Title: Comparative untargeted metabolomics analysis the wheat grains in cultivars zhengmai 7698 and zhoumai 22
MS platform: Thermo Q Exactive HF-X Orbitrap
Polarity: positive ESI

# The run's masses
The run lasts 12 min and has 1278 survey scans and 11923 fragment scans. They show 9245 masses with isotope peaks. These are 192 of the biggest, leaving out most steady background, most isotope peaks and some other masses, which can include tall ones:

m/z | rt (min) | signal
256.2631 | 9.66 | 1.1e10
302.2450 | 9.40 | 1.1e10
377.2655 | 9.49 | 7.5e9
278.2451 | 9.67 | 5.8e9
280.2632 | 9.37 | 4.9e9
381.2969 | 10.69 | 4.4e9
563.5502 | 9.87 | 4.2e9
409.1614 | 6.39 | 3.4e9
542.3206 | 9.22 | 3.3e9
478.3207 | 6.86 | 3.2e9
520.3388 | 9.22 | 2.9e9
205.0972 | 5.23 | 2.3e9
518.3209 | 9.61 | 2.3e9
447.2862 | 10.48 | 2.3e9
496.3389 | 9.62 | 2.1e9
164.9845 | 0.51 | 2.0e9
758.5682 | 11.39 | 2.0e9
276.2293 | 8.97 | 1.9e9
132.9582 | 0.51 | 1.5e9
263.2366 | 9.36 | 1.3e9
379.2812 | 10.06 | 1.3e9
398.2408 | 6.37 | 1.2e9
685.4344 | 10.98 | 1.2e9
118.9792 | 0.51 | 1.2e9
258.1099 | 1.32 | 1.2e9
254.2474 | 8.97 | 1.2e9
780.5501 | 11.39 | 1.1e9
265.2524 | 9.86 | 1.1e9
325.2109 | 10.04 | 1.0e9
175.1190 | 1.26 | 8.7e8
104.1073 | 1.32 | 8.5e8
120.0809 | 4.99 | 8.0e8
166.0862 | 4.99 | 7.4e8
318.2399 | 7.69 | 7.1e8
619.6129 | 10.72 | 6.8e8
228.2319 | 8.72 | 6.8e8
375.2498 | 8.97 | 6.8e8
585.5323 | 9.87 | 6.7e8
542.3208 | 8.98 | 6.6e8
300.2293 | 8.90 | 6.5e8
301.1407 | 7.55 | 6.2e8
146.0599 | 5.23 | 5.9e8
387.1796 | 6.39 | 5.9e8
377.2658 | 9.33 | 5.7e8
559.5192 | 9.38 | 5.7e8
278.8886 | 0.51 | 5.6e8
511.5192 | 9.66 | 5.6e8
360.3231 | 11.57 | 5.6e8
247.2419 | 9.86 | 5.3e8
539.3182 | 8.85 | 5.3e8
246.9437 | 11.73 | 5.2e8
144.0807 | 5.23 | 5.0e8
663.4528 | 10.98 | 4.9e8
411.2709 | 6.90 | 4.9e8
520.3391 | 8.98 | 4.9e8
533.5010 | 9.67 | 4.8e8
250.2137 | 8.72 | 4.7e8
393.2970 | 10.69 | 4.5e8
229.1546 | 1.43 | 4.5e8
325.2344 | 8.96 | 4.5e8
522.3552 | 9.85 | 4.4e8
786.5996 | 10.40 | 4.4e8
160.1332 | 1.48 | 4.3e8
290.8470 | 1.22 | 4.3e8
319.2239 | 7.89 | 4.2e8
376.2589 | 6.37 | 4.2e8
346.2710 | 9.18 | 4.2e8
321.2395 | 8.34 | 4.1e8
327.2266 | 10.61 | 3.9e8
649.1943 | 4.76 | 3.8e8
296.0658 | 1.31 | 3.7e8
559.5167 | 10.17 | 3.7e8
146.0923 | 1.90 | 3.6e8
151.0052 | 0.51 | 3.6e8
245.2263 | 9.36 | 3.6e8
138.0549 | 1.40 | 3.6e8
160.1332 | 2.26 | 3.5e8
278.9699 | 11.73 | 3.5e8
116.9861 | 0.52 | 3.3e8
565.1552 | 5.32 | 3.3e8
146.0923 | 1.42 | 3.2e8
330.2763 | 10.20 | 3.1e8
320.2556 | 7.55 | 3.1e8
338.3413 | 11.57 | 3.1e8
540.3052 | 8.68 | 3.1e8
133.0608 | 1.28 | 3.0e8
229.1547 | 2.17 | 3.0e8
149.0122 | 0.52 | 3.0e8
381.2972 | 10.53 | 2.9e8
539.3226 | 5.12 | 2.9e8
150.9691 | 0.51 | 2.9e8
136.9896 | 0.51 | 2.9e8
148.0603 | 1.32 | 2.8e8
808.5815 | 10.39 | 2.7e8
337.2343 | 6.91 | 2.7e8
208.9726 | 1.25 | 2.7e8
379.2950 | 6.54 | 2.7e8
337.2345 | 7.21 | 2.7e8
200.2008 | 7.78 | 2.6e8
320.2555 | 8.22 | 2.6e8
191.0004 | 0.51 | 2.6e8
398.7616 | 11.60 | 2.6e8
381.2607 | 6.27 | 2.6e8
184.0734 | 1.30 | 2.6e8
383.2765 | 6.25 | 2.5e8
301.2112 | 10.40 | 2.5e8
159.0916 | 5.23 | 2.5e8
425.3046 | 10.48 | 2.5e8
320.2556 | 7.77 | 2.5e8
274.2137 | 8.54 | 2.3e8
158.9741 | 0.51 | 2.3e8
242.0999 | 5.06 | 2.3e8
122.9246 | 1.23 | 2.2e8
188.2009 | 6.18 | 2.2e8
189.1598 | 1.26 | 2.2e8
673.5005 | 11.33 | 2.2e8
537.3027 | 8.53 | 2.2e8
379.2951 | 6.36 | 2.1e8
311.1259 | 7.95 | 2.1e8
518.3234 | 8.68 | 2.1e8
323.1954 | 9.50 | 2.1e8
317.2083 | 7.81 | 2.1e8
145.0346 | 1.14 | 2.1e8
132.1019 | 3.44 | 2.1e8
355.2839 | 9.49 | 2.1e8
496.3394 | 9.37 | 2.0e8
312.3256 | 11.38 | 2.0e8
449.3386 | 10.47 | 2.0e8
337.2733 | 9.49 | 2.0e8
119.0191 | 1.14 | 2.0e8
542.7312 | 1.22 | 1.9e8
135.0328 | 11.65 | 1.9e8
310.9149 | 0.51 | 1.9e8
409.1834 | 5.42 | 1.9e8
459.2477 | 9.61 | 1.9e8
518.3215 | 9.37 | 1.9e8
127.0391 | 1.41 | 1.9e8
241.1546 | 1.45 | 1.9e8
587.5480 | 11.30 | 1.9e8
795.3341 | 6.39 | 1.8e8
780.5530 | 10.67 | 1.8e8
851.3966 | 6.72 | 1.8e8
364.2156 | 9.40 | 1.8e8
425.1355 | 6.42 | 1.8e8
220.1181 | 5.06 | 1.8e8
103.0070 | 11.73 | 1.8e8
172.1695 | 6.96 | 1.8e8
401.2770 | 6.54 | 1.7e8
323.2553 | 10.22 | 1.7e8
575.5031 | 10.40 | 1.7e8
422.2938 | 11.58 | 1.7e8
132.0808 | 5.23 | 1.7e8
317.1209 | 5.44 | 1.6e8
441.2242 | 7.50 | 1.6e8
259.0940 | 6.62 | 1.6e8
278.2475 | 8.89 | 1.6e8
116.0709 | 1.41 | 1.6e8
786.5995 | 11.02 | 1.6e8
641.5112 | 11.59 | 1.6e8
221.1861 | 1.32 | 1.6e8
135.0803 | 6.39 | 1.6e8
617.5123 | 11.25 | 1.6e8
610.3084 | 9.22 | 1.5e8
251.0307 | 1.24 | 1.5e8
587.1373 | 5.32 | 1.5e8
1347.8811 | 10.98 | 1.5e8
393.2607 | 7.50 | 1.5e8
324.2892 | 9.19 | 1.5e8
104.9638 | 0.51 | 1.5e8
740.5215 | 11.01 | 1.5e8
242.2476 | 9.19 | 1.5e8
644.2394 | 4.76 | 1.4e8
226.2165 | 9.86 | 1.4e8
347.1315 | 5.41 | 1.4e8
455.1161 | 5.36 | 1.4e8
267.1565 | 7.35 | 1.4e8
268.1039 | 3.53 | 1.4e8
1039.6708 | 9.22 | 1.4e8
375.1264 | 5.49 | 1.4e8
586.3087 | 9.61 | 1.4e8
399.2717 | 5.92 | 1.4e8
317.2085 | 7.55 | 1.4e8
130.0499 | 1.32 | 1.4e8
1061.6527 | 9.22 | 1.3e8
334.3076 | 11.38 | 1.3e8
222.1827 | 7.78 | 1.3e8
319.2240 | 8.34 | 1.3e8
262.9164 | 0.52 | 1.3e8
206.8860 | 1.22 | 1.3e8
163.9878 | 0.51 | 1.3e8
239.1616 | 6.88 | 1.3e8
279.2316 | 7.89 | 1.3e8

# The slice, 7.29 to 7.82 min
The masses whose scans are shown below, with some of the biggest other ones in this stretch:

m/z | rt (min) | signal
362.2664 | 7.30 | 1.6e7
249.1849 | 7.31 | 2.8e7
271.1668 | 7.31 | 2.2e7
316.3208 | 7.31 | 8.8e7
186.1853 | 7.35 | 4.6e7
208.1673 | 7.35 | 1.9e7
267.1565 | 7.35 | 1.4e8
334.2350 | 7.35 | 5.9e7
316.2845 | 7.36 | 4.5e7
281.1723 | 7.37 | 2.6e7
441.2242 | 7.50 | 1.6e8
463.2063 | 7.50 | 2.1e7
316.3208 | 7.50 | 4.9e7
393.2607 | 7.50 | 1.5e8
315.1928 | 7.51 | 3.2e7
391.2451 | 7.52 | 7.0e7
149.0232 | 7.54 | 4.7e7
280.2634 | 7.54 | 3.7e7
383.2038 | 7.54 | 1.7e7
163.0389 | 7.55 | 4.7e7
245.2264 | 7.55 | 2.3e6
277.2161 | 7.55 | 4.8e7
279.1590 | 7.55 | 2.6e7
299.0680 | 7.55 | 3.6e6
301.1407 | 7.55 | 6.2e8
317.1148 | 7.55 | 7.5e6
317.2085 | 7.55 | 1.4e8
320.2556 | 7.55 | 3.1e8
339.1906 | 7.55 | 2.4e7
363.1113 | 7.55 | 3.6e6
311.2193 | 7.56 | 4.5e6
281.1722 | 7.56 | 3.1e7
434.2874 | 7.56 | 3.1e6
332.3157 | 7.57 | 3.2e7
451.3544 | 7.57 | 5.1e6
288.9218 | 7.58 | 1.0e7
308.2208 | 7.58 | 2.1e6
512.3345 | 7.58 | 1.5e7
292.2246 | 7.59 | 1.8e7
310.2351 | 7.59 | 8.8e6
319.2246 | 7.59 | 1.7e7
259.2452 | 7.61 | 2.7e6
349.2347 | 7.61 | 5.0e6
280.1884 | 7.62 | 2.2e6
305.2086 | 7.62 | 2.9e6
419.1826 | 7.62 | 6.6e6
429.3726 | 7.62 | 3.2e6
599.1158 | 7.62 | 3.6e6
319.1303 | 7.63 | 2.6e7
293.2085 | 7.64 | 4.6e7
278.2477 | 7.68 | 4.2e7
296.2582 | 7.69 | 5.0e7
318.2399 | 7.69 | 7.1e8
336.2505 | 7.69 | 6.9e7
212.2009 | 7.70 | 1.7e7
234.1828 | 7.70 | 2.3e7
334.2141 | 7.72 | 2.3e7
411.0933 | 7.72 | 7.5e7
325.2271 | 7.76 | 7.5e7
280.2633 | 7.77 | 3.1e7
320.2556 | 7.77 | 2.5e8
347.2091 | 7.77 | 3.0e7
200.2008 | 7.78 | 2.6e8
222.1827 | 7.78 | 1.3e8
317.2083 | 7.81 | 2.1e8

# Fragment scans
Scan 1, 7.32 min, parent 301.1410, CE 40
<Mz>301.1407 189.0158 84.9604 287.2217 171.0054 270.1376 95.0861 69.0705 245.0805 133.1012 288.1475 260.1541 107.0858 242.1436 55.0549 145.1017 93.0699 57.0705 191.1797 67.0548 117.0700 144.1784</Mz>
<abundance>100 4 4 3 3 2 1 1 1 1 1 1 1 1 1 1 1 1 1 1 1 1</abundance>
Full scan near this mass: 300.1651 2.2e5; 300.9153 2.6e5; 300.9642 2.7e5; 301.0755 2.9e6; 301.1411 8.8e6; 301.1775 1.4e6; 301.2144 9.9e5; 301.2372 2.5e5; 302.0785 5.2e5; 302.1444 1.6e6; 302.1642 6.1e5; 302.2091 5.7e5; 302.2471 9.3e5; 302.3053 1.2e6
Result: Composition C16H22NaO4+; not identified further. Confidence 0.94.
Candidates for C16H22O4 [M+Na]+, with the chance of each: MEHP, CCCCC(CC)COC(=O)c1ccccc1C(=O)O, p=39%; Octyl hydrogen phthalate, CCCCCCCCOC(=O)c1ccccc1C(=O)O, p=21%; Diisobutyl phthalate, CC(C)COC(=O)c1ccccc1C(=O)OCC(C)C, p=7%; Isooctyl hydrogen phthalate, CC(C)CCCCCOC(=O)c1ccccc1C(=O)O, p=4%; none of these, p=29%
Peaks: m/z 301.1407 precursor; m/z 189.0158 C8H6NaO4+ loss of C8H16; m/z 145.1017 C11H13+ loss of C5H9NaO4; m/z 133.1012 C10H13+ loss of C6H9NaO4; m/z 117.0700 C9H9+ loss of C7H13NaO4; m/z 107.0858 C8H11+ loss of C8H11NaO4; m/z 95.0861 C7H11+; m/z 93.0699 C7H9+; m/z 69.0705 C5H9+; m/z 67.0548 C5H7+; m/z 57.0705 C4H9+; m/z 55.0549 C4H7+

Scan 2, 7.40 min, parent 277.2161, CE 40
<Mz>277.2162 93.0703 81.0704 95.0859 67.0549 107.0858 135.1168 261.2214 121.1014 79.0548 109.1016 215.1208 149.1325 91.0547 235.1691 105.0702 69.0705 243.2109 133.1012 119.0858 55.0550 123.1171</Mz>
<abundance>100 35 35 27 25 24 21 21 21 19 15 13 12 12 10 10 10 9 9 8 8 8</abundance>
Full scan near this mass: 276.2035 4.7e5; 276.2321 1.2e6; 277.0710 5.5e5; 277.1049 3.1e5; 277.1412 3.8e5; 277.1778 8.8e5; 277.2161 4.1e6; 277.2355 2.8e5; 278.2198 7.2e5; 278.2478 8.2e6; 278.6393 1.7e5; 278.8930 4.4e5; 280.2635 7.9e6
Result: Composition C18H29O2+; not identified further. Confidence 1.00.
Peaks: m/z 277.2162 precursor; m/z 235.1691 C15H23O2+ loss of C3H6; m/z 149.1325 C11H17+ loss of C7H12O2; m/z 135.1168 C10H15+ loss of C8H14O2; m/z 133.1012 C10H13+ loss of C8H16O2; m/z 123.1171 C9H15+ loss of C9H14O2; m/z 121.1014 C9H13+ loss of C9H16O2; m/z 119.0858 C9H11+ loss of C9H18O2; m/z 109.1016 C8H13+ loss of C10H16O2; m/z 107.0858 C8H11+ loss of C10H18O2; m/z 105.0702 C8H9+ loss of C10H20O2; m/z 95.0859 C7H11+ loss of C11H18O2; m/z 93.0703 C7H9+ loss of C11H20O2; m/z 91.0547 C7H7+ loss of C11H22O2; m/z 81.0704 C6H9+ loss of C12H20O2; m/z 79.0548 C6H7+ loss of C12H22O2; m/z 69.0705 C5H9+; m/z 67.0549 C5H7+; m/z 55.0550 C4H7+

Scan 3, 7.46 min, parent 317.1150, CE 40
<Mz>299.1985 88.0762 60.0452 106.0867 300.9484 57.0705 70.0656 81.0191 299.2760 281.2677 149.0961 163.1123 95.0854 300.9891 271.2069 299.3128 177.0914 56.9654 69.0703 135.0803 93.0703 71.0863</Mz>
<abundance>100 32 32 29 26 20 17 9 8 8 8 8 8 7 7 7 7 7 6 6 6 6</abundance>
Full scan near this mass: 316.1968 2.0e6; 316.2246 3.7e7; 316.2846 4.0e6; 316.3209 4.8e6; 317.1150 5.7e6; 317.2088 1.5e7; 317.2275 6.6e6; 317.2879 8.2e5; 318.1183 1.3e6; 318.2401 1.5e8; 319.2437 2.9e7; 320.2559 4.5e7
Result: Appears at about the same time as scan 1, and together they fit one molecule, C16H22O4, as [M+Na]+ there and [M+K]+ here. Going by this scan only: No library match. No confident formula. By mass alone: 163.1123 C11H15O+, 106.0867 C4H12NO2+, 95.0854 C7H11+, 93.0703 C7H9+, 88.0762 C4H10NO+, 71.0863 C5H11+, 70.0656 C4H8N+, 69.0703 C5H9+, 60.0452 C2H6NO+, 57.0705 C4H9+. Commonly read as 70.0656 (proline immonium), though other structures fit. The spectrum may be mixed.

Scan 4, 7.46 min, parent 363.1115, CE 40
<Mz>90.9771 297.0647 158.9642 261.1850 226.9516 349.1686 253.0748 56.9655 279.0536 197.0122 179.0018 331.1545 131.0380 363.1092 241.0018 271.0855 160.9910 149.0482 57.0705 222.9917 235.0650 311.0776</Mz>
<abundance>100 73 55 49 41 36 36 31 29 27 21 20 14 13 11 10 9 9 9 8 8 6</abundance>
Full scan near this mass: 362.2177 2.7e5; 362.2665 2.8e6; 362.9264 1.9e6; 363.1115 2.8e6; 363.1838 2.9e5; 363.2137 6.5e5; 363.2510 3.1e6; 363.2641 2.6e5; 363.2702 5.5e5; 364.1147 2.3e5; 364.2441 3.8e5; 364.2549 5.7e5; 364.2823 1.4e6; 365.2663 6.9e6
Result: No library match. No confident formula. By mass alone: 57.0705 C4H9+. The spectrum may be mixed.

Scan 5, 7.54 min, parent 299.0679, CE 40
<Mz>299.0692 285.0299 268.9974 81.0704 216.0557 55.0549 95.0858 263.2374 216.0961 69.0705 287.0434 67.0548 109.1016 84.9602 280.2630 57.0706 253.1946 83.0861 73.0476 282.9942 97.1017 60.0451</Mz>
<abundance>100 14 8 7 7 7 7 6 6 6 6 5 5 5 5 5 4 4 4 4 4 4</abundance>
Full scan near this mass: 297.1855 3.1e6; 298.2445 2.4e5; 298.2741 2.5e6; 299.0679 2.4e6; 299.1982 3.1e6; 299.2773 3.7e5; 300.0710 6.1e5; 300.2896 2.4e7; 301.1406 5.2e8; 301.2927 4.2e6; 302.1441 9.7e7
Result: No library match. No confident formula. By mass alone: 109.1016 C8H13+, 97.1017 C7H13+, 95.0858 C7H11+, 83.0861 C6H11+, 81.0704 C6H9+, 69.0705 C5H9+, 67.0548 C5H7+, 60.0451 C2H6NO+, 57.0706 C4H9+, 55.0549 C4H7+. The spectrum may be mixed.

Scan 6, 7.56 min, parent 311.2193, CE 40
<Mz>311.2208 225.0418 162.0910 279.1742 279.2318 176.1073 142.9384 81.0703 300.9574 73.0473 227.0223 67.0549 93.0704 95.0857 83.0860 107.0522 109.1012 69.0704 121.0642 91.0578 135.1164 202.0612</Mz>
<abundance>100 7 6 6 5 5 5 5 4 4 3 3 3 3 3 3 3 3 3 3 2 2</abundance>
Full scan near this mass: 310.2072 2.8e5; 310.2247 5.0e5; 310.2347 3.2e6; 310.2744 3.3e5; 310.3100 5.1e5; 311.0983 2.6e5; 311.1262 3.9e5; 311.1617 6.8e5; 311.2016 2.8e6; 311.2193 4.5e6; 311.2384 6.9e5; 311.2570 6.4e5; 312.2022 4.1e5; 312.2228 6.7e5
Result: Best ion formula, uncertain: C16H32NaO4+. The spectrum may be mixed.

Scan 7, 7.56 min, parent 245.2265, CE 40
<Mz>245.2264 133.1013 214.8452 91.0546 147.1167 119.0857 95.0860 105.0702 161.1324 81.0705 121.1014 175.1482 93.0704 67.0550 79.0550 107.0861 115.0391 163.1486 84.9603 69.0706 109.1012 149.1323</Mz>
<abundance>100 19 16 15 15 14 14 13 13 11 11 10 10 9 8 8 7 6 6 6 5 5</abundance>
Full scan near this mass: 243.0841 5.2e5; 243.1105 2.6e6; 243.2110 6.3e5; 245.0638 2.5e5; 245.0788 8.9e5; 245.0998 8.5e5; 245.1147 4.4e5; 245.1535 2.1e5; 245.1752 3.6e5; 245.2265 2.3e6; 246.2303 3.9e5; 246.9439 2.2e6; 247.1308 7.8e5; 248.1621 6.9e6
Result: Composition C18H29+; not identified further. Confidence 1.00.
Candidates for C18H30O [M+H-H2O]+, with the chance of each: octadeca-7,9,12,15-tetraen-6-ol, CCC=CCC=CCC=CC=CC(O)CCCCC, p=26%; octadeca-3,6,10,12-tetraen-9-ol, CCC=CCC=CCC(O)C=CC=CCCCCC, p=6%; octadeca-4,6,9,12-tetraen-3-ol, CCCCCC=CCC=CCC=CC=CC(O)CC, p=4%; none of these, p=64%
Peaks: m/z 245.2264 precursor; m/z 175.1482 C13H19+ loss of C5H10; m/z 163.1486 C12H19+ loss of C6H10; m/z 161.1324 C12H17+ loss of C6H12; m/z 149.1323 C11H17+ loss of C7H12; m/z 147.1167 C11H15+ loss of C7H14; m/z 133.1013 C10H13+ loss of C8H16; m/z 121.1014 C9H13+ loss of C9H16; m/z 119.0857 C9H11+ loss of C9H18; m/z 109.1012 C8H13+ loss of C10H16; m/z 107.0861 C8H11+ loss of C10H18; m/z 105.0702 C8H9+ loss of C10H20; m/z 95.0860 C7H11+ loss of C11H18; m/z 93.0704 C7H9+ loss of C11H20; m/z 91.0546 C7H7+ loss of C11H22; m/z 81.0705 C6H9+ loss of C12H20; m/z 79.0550 C6H7+ loss of C12H22; m/z 69.0706 C5H9+ loss of C13H20; m/z 67.0550 C5H7+ loss of C13H22

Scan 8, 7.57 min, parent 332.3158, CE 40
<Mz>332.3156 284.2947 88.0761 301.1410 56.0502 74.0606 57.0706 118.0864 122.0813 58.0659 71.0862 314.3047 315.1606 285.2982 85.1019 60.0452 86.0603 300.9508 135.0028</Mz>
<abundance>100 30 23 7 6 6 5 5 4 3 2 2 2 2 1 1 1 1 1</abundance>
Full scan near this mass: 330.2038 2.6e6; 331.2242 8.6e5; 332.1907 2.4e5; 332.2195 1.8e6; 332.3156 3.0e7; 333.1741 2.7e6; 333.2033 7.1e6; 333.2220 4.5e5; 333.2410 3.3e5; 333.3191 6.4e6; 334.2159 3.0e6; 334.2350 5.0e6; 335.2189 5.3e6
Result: Composition C19H42NO3+; not identified further. Confidence 0.97. Class: Organonitrogen compounds.
Peaks: m/z 332.3156 precursor; m/z 314.3047 C19H40NO2+ loss of H2O; m/z 284.2947 C18H38NO+ loss of CH4O2; m/z 122.0813 C4H12NO3+; m/z 118.0864 C5H12NO2+; m/z 88.0761 C4H10NO+; m/z 85.1019 C6H13+; m/z 74.0606 C3H8NO+; m/z 71.0862 C5H11+; m/z 60.0452 C2H6NO+; m/z 58.0659 C3H8N+; m/z 57.0706 C4H9+; m/z 56.0502 C3H6N+

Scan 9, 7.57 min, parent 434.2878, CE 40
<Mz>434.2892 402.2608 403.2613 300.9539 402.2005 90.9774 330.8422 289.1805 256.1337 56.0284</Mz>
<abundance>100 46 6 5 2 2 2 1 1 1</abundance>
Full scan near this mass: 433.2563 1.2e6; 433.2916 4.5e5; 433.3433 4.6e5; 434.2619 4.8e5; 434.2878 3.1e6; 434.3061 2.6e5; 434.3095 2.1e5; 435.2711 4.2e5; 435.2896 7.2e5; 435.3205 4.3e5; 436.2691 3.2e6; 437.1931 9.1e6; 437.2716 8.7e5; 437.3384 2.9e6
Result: Best ion formula, uncertain: C23H41NNaO5+. This scan alone may not settle the call. Confidence 0.79.
Peaks: m/z 434.2892 precursor; m/z 402.2608 C22H37NNaO4+ loss of CH4O

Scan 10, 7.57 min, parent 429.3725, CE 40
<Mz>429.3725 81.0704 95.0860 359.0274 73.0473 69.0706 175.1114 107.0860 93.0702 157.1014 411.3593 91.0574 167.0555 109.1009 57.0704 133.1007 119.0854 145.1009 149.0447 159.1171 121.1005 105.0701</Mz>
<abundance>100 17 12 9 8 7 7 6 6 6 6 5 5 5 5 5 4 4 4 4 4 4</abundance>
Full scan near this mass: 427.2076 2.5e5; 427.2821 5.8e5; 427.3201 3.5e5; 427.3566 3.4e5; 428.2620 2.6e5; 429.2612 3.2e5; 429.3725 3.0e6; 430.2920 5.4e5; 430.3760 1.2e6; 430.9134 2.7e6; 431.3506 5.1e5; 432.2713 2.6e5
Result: Ion C29H49O2+, likely [M+H]+ of C29H48O2; structure open. Confidence 0.90. Class: Steroids and steroid derivatives.
Candidates for C29H48O2 [M+H]+, with the chance of each: CCC(CCC(C)C1CCC2C3C(=O)C=C4CC(O)CCC4(C)C3CCC12C)C(C)C, p=28%; CCC(CCC(C)C1CCC2C3C(C=O)=C4CC(O)CCC4(C)C3CCC12C)C(C)C, p=6%; 1alpha-Hydroxyvitamin D5, C=C1C(=CC=C2CCCC3(C)C2CCC3C(C)CCC(CC)C(C)C)CC(O)CC1O, p=3%; Stigmastane-3,6-dione, CCC(CCC(C)C1CCC2C3CC(=O)C4CC(=O)CCC4(C)C3CCC12C)C(C)C, p=3%; none of these, p=60%
Peaks: m/z 429.3725 precursor; m/z 175.1114 C12H15O+; m/z 159.1171 C12H15+; m/z 157.1014 C12H13+; m/z 145.1009 C11H13+; m/z 133.1007 C10H13+; m/z 121.1005 C9H13+; m/z 119.0854 C9H11+; m/z 109.1009 C8H13+; m/z 107.0860 C8H11+; m/z 105.0701 C8H9+; m/z 95.0860 C7H11+; m/z 93.0702 C7H9+; m/z 81.0704 C6H9+; m/z 69.0706 C5H9+; m/z 57.0704 C4H9+

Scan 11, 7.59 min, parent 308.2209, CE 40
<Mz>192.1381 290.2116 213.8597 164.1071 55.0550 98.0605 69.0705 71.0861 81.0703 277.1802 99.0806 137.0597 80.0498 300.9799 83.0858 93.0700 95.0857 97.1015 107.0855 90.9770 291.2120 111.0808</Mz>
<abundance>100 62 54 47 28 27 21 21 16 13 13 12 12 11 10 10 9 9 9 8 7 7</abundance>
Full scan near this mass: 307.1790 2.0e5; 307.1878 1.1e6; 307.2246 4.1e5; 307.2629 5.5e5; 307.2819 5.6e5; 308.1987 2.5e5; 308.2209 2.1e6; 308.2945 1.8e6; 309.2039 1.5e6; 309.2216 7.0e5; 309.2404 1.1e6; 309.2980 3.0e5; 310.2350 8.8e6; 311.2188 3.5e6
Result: Ion C18H30NO3+, likely [M+H]+ of C18H29NO3; structure open. Confidence 0.88.
Peaks: m/z 290.2116 C18H28NO2+ loss of H2O; m/z 277.1802 C17H25O3+ loss of CH5N; m/z 192.1381 C12H18NO+ loss of C6H12O2; m/z 164.1071 C10H14NO+ loss of C8H16O2; m/z 137.0597 C8H9O2+ loss of C10H21NO; m/z 111.0808 C7H11O+ loss of C11H19NO2; m/z 107.0855 C8H11+; m/z 99.0806 C6H11O+; m/z 98.0605 C5H8NO+; m/z 97.1015 C7H13+; m/z 95.0857 C7H11+; m/z 93.0700 C7H9+; m/z 83.0858 C6H11+; m/z 81.0703 C6H9+; m/z 80.0498 C5H6N+; m/z 71.0861 C5H11+; m/z 69.0705 C5H9+; m/z 55.0550 C4H7+

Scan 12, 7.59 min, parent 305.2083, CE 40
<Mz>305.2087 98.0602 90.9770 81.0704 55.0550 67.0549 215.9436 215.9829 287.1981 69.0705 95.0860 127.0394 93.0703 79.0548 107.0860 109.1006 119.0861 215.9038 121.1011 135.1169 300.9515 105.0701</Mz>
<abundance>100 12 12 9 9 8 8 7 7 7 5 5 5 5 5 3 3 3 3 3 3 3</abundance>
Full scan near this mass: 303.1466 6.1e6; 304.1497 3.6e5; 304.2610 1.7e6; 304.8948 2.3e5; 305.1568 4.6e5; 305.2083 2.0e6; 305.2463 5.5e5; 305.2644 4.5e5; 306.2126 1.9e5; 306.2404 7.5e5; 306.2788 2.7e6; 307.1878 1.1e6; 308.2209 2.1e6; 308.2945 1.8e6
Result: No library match. No confident formula. Neutral losses: H2O to 287.1981. By mass alone: 135.1169 C10H15+, 127.0394 C6H7O3+, 121.1011 C9H13+, 107.0860 C8H11+, 105.0701 C8H9+, 98.0602 C5H8NO+, 95.0860 C7H11+, 93.0703 C7H9+, 81.0704 C6H9+, 79.0548 C6H7+, 69.0705 C5H9+, 67.0549 C5H7+, 55.0550 C4H7+.

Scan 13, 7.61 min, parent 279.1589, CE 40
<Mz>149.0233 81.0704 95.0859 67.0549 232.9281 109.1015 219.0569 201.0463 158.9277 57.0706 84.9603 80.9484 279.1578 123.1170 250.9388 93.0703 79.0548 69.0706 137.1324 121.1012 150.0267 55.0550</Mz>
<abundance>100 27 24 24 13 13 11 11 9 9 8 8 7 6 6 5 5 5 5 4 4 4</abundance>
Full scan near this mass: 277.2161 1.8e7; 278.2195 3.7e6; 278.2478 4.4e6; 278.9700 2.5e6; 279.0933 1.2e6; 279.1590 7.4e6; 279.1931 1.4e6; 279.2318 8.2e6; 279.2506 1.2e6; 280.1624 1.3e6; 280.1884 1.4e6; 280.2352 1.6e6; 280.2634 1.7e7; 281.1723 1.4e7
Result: This mass peaks at the same time as that of scan 1, and together they fit one molecule, C16H22O4, as [M+Na]+ there and [M+H]+ here. That would make the ion C16H23O4+.
Peaks: m/z 279.1578 precursor; m/z 149.0233 C8H5O3+ loss of C8H18O; m/z 137.1324 C10H17+ loss of C6H6O4; m/z 123.1170 C9H15+ loss of C7H8O4; m/z 121.1012 C9H13+ loss of C7H10O4; m/z 109.1015 C8H13+ loss of C8H10O4; m/z 95.0859 C7H11+ loss of C9H12O4; m/z 93.0703 C7H9+ loss of C9H14O4; m/z 81.0704 C6H9+ loss of C10H14O4; m/z 79.0548 C6H7+; m/z 69.0706 C5H9+; m/z 67.0549 C5H7+; m/z 57.0706 C4H9+; m/z 55.0550 C4H7+

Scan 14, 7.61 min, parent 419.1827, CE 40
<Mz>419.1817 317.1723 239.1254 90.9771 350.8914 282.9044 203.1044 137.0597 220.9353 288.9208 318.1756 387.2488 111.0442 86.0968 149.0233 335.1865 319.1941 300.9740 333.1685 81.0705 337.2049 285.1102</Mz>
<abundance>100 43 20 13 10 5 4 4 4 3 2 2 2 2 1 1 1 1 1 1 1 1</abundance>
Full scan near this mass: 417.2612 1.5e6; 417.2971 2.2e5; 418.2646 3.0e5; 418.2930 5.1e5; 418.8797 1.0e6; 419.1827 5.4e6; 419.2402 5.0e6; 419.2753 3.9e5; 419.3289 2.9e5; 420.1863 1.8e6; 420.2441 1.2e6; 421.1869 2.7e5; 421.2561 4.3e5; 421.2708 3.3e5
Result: Best ion formula, uncertain: C24H28NaO5+. This ion alone may not settle the call. The spectrum may be mixed.

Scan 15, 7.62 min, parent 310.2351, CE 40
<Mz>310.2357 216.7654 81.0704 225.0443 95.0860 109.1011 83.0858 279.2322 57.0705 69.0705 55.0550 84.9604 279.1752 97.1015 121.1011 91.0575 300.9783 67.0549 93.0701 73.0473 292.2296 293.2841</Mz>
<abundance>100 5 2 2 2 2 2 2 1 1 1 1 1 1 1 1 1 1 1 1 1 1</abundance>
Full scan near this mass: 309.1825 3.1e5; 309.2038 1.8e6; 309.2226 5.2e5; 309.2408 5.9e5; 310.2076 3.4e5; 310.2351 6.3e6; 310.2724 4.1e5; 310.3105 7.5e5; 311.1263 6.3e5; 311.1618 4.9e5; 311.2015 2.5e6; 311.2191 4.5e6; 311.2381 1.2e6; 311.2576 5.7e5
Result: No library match. No confident formula. By mass alone: 109.1011 C8H13+, 97.1015 C7H13+, 95.0860 C7H11+, 93.0701 C7H9+, 83.0858 C6H11+, 81.0704 C6H9+, 69.0705 C5H9+, 67.0549 C5H7+, 57.0705 C4H9+, 55.0550 C4H7+.

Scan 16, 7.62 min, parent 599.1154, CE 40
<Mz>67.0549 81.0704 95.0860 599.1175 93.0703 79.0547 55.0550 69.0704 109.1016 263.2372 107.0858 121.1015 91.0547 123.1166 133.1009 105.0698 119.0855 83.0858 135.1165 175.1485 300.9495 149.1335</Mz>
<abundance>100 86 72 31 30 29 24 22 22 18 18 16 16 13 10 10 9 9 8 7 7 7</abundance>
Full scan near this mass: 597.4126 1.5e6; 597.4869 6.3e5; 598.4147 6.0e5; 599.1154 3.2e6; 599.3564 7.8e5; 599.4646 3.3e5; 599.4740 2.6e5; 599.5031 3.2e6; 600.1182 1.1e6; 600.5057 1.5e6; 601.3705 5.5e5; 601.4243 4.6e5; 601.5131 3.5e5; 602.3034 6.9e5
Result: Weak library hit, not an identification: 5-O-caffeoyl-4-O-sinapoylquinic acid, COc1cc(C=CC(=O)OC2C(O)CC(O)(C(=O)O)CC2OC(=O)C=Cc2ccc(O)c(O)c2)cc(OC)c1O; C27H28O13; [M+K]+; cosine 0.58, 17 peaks. Formula candidates: C30H24NaO12+ 0.23. By mass alone: 149.1335 C11H17+, 135.1165 C10H15+, 133.1009 C10H13+, 123.1166 C9H15+, 121.1015 C9H13+, 119.0855 C9H11+, 109.1016 C8H13+, 107.0858 C8H11+, 105.0698 C8H9+, 95.0860 C7H11+, 93.0703 C7H9+, 91.0547 C7H7+, 83.0858 C6H11+, 81.0704 C6H9+, 79.0547 C6H7+, 69.0704 C5H9+, 67.0549 C5H7+, 55.0550 C4H7+. Commonly read as 91.0547 (benzyl or tropylium), though other structures fit. The spectrum may be mixed.

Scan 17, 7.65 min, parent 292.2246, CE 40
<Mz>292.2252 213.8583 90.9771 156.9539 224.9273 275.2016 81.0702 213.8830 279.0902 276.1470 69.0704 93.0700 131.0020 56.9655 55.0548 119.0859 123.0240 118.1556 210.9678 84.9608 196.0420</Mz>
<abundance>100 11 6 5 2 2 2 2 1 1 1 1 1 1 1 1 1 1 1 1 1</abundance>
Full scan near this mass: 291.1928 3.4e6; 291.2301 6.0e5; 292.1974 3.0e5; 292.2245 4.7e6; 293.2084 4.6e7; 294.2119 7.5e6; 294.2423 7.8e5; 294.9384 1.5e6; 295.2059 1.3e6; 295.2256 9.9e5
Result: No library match. No confident formula. By mass alone: 81.0702 C6H9+, 69.0704 C5H9+, 55.0548 C4H7+.

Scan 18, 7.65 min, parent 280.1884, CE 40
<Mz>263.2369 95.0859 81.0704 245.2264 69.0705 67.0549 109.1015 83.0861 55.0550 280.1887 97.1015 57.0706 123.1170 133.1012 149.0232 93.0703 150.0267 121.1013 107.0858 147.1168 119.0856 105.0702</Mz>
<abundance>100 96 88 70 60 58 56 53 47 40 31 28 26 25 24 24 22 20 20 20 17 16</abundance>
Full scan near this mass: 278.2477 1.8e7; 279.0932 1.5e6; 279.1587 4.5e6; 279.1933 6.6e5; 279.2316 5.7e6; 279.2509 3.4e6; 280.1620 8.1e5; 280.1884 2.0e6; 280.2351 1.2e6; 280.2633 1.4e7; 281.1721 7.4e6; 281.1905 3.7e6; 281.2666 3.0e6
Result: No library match. No confident formula. By mass alone: 123.1170 C9H15+, 109.1015 C8H13+, 97.1015 C7H13+, 95.0859 C7H11+, 83.0861 C6H11+, 81.0704 C6H9+, 69.0705 C5H9+, 67.0549 C5H7+, 57.0706 C4H9+, 55.0550 C4H7+. The spectrum may be mixed.

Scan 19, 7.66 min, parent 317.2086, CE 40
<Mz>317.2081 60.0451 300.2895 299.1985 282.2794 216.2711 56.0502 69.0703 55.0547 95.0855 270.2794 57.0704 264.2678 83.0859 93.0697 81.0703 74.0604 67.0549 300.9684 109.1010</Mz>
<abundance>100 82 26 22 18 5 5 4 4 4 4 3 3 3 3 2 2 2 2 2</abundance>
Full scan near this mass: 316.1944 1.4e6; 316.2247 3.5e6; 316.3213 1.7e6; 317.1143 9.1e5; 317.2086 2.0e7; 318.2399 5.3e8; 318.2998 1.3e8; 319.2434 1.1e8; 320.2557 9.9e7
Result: Composition C18H30NaO3+; not identified further. This ion alone may not settle the call. Much of the strong signal is not assigned to this ion.

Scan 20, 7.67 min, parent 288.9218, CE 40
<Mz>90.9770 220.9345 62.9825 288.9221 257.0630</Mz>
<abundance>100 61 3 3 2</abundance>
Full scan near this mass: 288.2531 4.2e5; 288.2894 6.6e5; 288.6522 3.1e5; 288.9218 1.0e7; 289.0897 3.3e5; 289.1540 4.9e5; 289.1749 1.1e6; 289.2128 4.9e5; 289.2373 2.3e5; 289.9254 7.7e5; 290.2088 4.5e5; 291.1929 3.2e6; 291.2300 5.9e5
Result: Reads as inorganic or metal-containing ion. Confidence 0.80.

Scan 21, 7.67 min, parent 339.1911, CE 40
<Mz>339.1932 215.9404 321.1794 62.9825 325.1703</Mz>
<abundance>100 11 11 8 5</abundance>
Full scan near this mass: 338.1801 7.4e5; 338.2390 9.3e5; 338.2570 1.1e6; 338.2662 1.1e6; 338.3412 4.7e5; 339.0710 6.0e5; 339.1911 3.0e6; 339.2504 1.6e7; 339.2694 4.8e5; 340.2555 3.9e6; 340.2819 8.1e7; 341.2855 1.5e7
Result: Best ion formula, uncertain: C20H28NaO3+. This ion alone may not settle the call. The spectrum may be mixed.

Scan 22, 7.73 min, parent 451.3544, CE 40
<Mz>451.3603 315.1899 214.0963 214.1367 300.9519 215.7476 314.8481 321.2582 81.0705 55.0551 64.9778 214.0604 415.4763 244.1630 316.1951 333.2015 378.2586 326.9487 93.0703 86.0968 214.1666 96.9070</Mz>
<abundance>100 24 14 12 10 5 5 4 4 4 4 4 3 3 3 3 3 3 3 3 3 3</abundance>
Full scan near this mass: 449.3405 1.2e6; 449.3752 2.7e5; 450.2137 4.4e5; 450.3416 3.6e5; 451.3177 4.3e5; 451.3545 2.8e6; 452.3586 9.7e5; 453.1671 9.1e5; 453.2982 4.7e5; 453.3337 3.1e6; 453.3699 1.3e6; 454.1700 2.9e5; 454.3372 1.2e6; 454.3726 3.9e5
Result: Elutes with scan 10, and together they fit one molecule, C29H48O2, as [M+H]+ there and [M+Na]+ here. Without that clue: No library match. No confident formula. By mass alone: 93.0703 C7H9+, 86.0968 C5H12N+, 81.0705 C6H9+, 55.0551 C4H7+.

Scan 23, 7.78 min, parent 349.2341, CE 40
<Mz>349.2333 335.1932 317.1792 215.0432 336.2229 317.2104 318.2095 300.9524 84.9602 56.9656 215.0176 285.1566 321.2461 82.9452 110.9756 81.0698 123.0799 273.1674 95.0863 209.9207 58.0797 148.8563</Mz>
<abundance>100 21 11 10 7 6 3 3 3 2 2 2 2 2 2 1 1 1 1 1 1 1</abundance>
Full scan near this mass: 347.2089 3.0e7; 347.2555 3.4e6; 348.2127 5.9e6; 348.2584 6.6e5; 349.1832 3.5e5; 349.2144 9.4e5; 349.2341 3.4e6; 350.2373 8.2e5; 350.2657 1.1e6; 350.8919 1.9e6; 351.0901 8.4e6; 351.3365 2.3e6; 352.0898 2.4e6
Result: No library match. No confident formula. By mass alone: 95.0863 C7H11+, 81.0698 C6H9+.

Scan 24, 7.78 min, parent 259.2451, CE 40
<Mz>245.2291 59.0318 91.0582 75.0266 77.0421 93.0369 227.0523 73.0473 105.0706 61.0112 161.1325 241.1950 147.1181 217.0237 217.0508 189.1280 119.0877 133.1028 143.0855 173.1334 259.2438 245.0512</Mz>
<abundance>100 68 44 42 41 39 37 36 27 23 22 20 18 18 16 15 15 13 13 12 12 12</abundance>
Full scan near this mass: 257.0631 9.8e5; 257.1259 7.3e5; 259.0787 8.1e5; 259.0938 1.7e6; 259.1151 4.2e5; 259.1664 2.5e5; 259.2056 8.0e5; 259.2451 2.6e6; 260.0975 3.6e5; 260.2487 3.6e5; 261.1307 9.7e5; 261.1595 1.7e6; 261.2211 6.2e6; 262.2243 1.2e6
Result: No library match. No confident formula. The spectrum may be mixed.

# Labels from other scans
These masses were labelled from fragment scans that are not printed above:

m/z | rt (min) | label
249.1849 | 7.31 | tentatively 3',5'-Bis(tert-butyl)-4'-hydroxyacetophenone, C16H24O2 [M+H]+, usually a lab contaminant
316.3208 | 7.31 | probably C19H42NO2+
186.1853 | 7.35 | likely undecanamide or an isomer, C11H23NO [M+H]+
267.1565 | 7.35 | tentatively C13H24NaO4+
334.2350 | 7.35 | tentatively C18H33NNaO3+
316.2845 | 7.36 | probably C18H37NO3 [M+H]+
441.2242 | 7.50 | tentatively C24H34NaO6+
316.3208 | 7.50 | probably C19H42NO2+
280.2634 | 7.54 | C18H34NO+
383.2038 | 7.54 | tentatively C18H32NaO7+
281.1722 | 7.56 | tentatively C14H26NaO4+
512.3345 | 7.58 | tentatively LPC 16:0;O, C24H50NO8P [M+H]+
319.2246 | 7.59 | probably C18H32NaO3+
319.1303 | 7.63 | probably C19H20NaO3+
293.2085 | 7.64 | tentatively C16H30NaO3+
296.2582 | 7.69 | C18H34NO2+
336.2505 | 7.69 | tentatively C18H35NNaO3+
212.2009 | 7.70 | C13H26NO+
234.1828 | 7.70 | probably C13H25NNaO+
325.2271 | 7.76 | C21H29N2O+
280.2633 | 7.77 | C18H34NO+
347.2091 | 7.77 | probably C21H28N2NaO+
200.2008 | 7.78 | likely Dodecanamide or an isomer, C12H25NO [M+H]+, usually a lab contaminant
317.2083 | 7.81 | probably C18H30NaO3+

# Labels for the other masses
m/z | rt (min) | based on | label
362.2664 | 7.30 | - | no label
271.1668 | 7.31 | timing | probably [M+Na]+ of the molecule that gives 249.1849 (tentatively 3',5'-Bis(tert-butyl)-4'-hydroxyacetophenone), usually a lab contaminant
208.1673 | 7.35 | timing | probably [M+Na]+ of the molecule that gives 186.1853 (likely undecanamide or an isomer)
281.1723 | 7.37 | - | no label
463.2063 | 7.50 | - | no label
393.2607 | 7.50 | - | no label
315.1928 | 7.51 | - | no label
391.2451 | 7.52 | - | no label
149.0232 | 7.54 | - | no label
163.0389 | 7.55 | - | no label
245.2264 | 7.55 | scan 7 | C18H29+
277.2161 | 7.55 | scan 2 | C18H29O2+
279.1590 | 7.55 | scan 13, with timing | probably [M+H]+ of the molecule that gives 301.1407 (C16H22O4)
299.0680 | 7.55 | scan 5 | no label
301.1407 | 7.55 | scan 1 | C16H22NaO4+, which with 279.1590 and 317.1148 fits [M+Na]+ of C16H22O4
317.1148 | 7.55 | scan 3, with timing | probably [M+K]+ of the molecule that gives 301.1407 (C16H22O4)
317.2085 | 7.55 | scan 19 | probably C18H30NaO3+ (the spectrum may be mixed)
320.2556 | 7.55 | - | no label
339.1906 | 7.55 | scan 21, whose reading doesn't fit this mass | no label
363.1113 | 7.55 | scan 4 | no label
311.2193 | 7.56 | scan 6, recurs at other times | tentatively C16H32NaO4+ (the spectrum may be mixed) (perhaps background, or a peak's tail)
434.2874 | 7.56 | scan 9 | tentatively C23H41NNaO5+
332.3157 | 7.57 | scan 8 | C19H42NO3+
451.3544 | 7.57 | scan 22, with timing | probably [M+Na]+ of the molecule that gives 429.3726 (C29H48O2)
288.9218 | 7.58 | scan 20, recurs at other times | probably an inorganic or metal-containing ion (perhaps background, or a peak's tail)
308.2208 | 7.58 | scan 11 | probably C18H29NO3 [M+H]+
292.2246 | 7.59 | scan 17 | no label
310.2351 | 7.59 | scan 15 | no label
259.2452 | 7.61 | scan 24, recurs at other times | no label (perhaps background, or a peak's tail)
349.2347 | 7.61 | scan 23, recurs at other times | no label (perhaps background, or a peak's tail)
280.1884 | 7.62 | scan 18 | no label
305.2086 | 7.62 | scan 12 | no label
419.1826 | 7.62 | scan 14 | tentatively C24H28NaO5+ (the spectrum may be mixed)
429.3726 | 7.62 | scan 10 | probably C29H48O2 [M+H]+
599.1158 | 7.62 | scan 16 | no label
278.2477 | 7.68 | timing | probably [M+H-H2O]+ of the molecule that gives 296.2582 (C18H33NO2)
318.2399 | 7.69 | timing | probably [M+Na]+ of the molecule that gives 296.2582 (C18H33NO2)
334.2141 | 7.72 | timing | probably [M+K]+ of the molecule that gives 296.2582 (C18H33NO2)
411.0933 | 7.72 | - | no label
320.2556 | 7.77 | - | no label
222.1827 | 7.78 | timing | probably [M+Na]+ of the molecule that gives 200.2008 (likely Dodecanamide or an isomer), usually a lab contaminant

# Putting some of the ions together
- At 7.31 min, 2 masses probably come from one molecule, tentatively 3',5'-Bis(tert-butyl)-4'-hydroxyacetophenone (C16H24O2), usually a lab contaminant: 249.1849 [M+H]+ and 271.1668 [M+Na]+.
- At 7.35 min, 2 masses probably come from one molecule, likely undecanamide or an isomer (C11H23NO): 186.1853 [M+H]+ and 208.1673 [M+Na]+.
- At 7.55 min, 3 masses probably come from one molecule, C16H22O4: 301.1407 [M+Na]+, 279.1590 [M+H]+ and 317.1148 [M+K]+.
- At 7.62 min, 2 masses probably come from one molecule, C29H48O2: 429.3726 [M+H]+ and 451.3544 [M+Na]+.
- At 7.69 min, 4 masses probably come from one molecule, C18H33NO2: 296.2582 [M+H]+, 318.2399 [M+Na]+, 334.2141 [M+K]+ and 278.2477 [M+H-H2O]+.
- At 7.78 min, 2 masses probably come from one molecule, likely Dodecanamide or an isomer (C12H25NO), usually a lab contaminant: 200.2008 [M+H]+ and 222.1827 [M+Na]+.